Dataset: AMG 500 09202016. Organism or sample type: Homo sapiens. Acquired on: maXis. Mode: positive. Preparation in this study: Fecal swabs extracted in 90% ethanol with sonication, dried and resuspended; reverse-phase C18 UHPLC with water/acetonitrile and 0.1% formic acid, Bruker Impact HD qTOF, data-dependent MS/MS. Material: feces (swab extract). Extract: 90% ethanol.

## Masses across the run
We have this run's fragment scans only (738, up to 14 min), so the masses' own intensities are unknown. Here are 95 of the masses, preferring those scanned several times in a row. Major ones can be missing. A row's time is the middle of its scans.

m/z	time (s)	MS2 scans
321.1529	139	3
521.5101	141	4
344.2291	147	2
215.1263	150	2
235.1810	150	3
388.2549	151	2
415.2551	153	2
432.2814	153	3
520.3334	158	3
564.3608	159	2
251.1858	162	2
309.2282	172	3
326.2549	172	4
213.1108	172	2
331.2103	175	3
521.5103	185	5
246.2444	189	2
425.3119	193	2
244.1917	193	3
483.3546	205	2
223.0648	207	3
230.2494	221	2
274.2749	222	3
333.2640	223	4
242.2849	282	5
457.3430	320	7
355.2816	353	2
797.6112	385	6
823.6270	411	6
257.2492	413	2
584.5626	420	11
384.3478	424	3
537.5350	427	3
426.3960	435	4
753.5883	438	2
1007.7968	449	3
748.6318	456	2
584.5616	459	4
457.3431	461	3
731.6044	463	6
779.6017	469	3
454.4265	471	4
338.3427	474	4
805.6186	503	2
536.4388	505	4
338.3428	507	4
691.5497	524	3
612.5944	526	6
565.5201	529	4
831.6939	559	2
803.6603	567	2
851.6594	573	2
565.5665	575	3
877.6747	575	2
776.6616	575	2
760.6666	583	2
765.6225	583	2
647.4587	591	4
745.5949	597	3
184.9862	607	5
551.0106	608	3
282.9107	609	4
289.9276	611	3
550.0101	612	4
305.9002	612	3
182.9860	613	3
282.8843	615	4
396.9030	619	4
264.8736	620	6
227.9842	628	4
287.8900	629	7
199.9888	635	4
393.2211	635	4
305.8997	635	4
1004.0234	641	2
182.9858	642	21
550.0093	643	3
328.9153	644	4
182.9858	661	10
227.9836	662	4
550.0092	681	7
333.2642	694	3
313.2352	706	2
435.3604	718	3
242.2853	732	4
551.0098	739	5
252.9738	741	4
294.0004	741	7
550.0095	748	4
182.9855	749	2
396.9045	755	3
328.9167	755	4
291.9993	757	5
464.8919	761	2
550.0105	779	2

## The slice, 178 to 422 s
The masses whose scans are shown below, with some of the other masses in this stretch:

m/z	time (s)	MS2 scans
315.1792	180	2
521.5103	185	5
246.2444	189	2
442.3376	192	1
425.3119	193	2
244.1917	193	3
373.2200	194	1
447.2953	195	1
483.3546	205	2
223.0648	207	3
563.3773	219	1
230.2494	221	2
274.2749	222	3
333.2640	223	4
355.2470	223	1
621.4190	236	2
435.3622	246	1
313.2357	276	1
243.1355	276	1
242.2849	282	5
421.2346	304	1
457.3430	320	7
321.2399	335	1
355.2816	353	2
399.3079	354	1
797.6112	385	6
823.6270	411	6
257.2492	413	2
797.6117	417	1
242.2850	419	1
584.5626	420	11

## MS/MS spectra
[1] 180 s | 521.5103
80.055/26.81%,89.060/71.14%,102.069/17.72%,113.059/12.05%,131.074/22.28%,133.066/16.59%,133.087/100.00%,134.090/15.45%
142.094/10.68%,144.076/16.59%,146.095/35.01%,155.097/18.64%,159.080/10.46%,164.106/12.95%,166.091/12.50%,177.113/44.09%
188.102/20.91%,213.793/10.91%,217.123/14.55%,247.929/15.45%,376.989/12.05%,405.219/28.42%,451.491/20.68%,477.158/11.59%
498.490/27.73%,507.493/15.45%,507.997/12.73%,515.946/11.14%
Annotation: No formula scored well. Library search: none.

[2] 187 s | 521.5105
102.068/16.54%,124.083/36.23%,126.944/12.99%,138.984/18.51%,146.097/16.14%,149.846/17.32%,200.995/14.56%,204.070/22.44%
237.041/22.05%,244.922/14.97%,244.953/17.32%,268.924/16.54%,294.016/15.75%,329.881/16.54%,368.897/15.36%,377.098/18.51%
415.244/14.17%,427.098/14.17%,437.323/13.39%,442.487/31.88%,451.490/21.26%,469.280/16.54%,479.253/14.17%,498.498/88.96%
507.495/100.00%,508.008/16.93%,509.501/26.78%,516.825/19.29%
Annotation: No formula scored well. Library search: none.

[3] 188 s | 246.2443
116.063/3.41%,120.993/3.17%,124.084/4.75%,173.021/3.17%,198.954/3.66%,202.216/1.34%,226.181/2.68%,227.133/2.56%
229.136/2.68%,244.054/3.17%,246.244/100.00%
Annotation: Ion formula probably C14H32NO2+. A better scan would help confirm this.

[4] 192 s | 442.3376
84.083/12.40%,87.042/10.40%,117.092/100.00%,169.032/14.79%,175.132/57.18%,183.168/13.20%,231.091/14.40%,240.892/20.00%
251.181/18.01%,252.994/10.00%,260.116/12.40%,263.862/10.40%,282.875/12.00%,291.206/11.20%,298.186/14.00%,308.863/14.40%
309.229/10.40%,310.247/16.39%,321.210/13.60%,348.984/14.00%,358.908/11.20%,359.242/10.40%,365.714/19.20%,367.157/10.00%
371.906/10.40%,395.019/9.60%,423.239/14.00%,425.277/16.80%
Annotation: Tentatively PPG (7), CC(O)COC(C)COC(C)COC(C)COC(C)COC(C)COC(C)CO (C21H44O8, [M+NH4]+). Some main peaks are unassigned, so the spectrum may be mixed.

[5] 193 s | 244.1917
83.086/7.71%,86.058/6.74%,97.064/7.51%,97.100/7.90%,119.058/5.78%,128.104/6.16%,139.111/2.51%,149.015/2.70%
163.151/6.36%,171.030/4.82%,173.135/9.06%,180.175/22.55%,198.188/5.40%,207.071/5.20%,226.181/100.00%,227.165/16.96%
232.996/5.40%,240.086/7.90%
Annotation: Likely N-Undecanoylglycine, CCCCCCCCCCC(=O)NCC(=O)O or a close isomer (C13H25NO3, [M+H]+).
Peak assignments:
- 226.181: C13H24NO2+
- 180.175: C12H22N+
- 97.100: C7H13+
- 97.064: C6H9O+
- 83.086: C6H11+

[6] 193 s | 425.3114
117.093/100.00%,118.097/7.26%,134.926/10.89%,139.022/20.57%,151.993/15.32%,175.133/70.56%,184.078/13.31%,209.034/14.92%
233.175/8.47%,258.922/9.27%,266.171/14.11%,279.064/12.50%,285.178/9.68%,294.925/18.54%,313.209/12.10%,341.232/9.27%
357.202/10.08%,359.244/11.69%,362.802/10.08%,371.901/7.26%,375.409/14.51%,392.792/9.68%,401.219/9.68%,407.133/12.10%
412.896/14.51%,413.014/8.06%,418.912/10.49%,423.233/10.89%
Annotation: Elutes with scan 4, and together they fit one molecule, C21H44O8, as [M+NH4]+ there and [M+H]+ here. That would make the ion C21H45O8+.

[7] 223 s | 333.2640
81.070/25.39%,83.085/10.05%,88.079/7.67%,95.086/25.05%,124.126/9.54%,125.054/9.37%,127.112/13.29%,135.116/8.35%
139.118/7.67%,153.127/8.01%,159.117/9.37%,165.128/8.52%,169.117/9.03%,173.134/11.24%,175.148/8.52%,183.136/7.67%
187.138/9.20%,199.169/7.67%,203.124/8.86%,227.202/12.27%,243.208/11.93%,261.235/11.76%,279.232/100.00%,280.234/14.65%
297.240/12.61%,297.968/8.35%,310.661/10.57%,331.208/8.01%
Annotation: Ion formula probably C18H37O5+. Likely class: Fatty Acyls.
Peak assignments:
- 279.232: C18H31O2+
- 227.202: C14H27O2+
- 199.169: C12H23O2+
- 175.148: C13H19+
- 165.128: C11H17O+
- 159.117: C12H15+
- 153.127: C10H17O+
- 135.116: C10H15+
- 127.112: C8H15O+
- 83.085: C6H11+
- 81.070: C6H9+

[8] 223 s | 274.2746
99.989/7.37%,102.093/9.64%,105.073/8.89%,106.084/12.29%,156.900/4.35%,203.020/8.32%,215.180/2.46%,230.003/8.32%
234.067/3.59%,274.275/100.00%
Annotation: Ion formula probably C16H36NO2+.

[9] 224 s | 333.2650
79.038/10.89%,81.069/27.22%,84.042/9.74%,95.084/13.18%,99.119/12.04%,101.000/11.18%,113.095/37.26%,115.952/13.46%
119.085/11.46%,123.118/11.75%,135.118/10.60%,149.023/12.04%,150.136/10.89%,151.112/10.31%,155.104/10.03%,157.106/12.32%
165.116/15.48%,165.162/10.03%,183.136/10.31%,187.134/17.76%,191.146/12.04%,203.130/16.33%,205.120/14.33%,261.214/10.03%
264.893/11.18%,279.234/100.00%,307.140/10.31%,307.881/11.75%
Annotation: Ion formula probably C18H37O5+. A better scan would help confirm this.

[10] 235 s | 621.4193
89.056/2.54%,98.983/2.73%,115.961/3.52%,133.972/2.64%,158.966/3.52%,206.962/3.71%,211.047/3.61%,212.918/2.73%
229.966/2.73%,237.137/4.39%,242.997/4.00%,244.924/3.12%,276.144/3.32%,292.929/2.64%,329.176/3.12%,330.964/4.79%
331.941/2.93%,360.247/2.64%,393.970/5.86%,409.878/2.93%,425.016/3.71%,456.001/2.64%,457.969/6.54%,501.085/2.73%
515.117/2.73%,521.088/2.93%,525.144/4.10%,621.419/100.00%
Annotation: Ion formula probably C30H62NaO11+. Another ion of the same compound would help confirm this.

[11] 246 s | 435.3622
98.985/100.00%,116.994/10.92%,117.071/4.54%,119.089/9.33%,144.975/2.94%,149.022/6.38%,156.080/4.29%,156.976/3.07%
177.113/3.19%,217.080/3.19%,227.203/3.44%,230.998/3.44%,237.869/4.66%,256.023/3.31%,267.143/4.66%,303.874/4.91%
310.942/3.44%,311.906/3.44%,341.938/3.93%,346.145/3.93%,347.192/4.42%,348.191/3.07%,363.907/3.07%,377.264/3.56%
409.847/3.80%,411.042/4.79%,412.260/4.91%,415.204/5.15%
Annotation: Tentatively Tris(2-ethylhexyl)phosphate, CCCCC(CC)COP(=O)(OCC(CC)CCCC)OCC(CC)CCCC (C24H51O4P, [M+H]+).
Peak assignments:
- 98.985: H4O4P+
Possible structures for C24H51O4P [M+H]+ (probability):
- Tris(2-ethylhexyl)phosphate, CCCCC(CC)COP(=O)(OCC(CC)CCCC)OCC(CC)CCCC: 62%
- none of these: 38%

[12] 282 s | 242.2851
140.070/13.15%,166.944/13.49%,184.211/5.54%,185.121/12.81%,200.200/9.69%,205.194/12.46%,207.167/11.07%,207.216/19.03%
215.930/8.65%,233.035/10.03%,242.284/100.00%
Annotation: Ion formula probably C16H36N+.

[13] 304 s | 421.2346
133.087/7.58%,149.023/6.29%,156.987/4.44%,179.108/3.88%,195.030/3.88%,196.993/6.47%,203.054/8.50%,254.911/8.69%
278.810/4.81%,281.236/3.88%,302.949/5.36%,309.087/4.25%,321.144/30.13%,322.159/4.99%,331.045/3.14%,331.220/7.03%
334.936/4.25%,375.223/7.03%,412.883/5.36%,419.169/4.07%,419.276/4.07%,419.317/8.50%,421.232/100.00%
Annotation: Ion formula probably C18H39NaO7P+. Another ion of the same compound would help confirm this.

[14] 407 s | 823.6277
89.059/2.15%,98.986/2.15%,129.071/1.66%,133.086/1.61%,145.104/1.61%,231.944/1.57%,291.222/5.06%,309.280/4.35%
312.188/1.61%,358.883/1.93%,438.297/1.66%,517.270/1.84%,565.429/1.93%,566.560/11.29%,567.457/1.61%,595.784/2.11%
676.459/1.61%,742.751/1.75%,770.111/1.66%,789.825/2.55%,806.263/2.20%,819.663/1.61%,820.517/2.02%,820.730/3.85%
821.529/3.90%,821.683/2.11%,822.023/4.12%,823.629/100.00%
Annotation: Ion formula probably C46H88NaO10+. Another ion of the same compound would help confirm this.

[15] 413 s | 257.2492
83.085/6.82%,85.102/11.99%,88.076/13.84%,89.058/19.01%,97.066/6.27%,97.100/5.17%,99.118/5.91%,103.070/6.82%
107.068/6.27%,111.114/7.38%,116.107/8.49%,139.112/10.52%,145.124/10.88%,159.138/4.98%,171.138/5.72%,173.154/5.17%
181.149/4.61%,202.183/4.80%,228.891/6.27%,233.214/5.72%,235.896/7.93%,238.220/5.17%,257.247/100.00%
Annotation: Composition C16H33O2+; not identified further. A better scan would help confirm this.

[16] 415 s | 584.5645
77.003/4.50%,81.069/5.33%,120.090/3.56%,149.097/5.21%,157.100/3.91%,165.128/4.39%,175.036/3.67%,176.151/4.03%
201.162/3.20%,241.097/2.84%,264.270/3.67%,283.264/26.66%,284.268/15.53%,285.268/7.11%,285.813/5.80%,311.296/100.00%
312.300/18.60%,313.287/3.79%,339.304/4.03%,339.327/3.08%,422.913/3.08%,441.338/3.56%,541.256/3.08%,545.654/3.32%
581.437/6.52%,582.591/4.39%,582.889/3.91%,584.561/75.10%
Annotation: Ion formula probably C36H74NO4+. A better scan would help confirm this.

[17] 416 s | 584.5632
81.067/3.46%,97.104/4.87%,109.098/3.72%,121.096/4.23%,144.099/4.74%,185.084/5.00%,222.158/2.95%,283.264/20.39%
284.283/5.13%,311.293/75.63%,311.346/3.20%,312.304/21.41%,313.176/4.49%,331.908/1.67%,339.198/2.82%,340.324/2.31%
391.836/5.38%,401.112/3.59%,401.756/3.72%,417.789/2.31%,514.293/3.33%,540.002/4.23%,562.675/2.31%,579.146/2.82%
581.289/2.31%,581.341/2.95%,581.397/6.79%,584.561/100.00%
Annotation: Ion formula probably C36H74NO4+.
Peak assignments:
- 584.561: precursor
- 311.293: C20H39O2+
- 283.264: C18H35O2+

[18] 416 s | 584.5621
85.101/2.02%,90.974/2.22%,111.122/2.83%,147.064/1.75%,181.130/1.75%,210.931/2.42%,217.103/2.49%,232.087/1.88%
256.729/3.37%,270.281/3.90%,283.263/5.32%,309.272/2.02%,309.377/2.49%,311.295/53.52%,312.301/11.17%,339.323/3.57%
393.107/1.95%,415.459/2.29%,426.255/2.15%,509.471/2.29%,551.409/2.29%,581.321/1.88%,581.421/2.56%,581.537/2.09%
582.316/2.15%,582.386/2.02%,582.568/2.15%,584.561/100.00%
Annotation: Ion formula probably C36H74NO4+.
Peak assignments:
- 584.561: precursor
- 311.295: C20H39O2+
- 283.263: C18H35O2+

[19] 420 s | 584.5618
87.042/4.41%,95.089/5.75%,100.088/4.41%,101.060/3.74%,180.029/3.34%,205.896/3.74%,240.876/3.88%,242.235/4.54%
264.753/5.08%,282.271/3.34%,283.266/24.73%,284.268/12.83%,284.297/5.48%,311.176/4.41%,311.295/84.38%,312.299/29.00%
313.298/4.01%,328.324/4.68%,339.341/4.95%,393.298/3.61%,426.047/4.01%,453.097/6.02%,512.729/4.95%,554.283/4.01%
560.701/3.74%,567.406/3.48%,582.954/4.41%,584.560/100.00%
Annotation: Ion formula probably C36H74NO4+. A better scan would help confirm this.
Peak assignments:
- 584.560: precursor
- 311.295: C20H39O2+
- 101.060: C5H9O2+
Possible structures for C36H70O4 [M+NH4]+ (probability):
- 3-hexadecanoyloxybutyl hexadecanoate, CCCCCCCCCCCCCCCC(=O)OCCC(C)OC(=O)CCCCCCCCCCCCCCC: 4%
- 2-hexadecanoyloxyethyl octadecanoate, CCCCCCCCCCCCCCCCCC(=O)OCCOC(=O)CCCCCCCCCCCCCCC: 3%
- ethyl 12-hexadecanoyloxyoctadecanoate, CCCCCCCCCCCCCCCC(=O)OC(CCCCCC)CCCCCCCCCCC(=O)OCC: 3%
- none of these: 90%

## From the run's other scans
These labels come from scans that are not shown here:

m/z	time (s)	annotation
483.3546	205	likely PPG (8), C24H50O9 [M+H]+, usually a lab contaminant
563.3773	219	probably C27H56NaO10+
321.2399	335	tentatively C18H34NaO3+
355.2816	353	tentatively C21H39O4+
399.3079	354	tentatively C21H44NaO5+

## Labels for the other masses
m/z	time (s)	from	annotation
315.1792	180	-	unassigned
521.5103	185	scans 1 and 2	unassigned
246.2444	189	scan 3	tentatively C14H32NO2+
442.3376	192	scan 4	tentatively PPG (7), C21H44O8 [M+NH4]+ (the spectrum may be mixed), usually a lab contaminant
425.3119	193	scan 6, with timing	probably [M+H]+ of the molecule that gives 442.3376 (tentatively PPG (7)), usually a lab contaminant
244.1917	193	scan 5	likely N-Undecanoylglycine or an isomer, C13H25NO3 [M+H]+
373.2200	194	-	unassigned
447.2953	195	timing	probably [M+Na]+ of the molecule that gives 442.3376 (tentatively PPG (7)), usually a lab contaminant
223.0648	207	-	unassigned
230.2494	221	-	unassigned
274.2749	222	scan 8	tentatively C16H36NO2+
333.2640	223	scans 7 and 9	tentatively C18H37O5+
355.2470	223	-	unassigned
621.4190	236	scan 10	tentatively C30H62NaO11+
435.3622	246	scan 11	tentatively Tris(2-ethylhexyl)phosphate, C24H51O4P [M+H]+, usually a lab contaminant
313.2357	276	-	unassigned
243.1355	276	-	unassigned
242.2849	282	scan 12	tentatively C16H36N+
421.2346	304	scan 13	tentatively C18H39NaO7P+
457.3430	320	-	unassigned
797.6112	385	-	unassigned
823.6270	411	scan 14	tentatively C46H88NaO10+
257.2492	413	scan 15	probably C16H33O2+
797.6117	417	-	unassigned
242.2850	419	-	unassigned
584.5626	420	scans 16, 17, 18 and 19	tentatively C36H74NO4+

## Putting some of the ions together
- At 192 s, 3 masses probably come from one molecule, tentatively PPG (7) (C21H44O8), usually a lab contaminant: 442.3376 [M+NH4]+, 425.3119 [M+H]+ and 447.2953 [M+Na]+.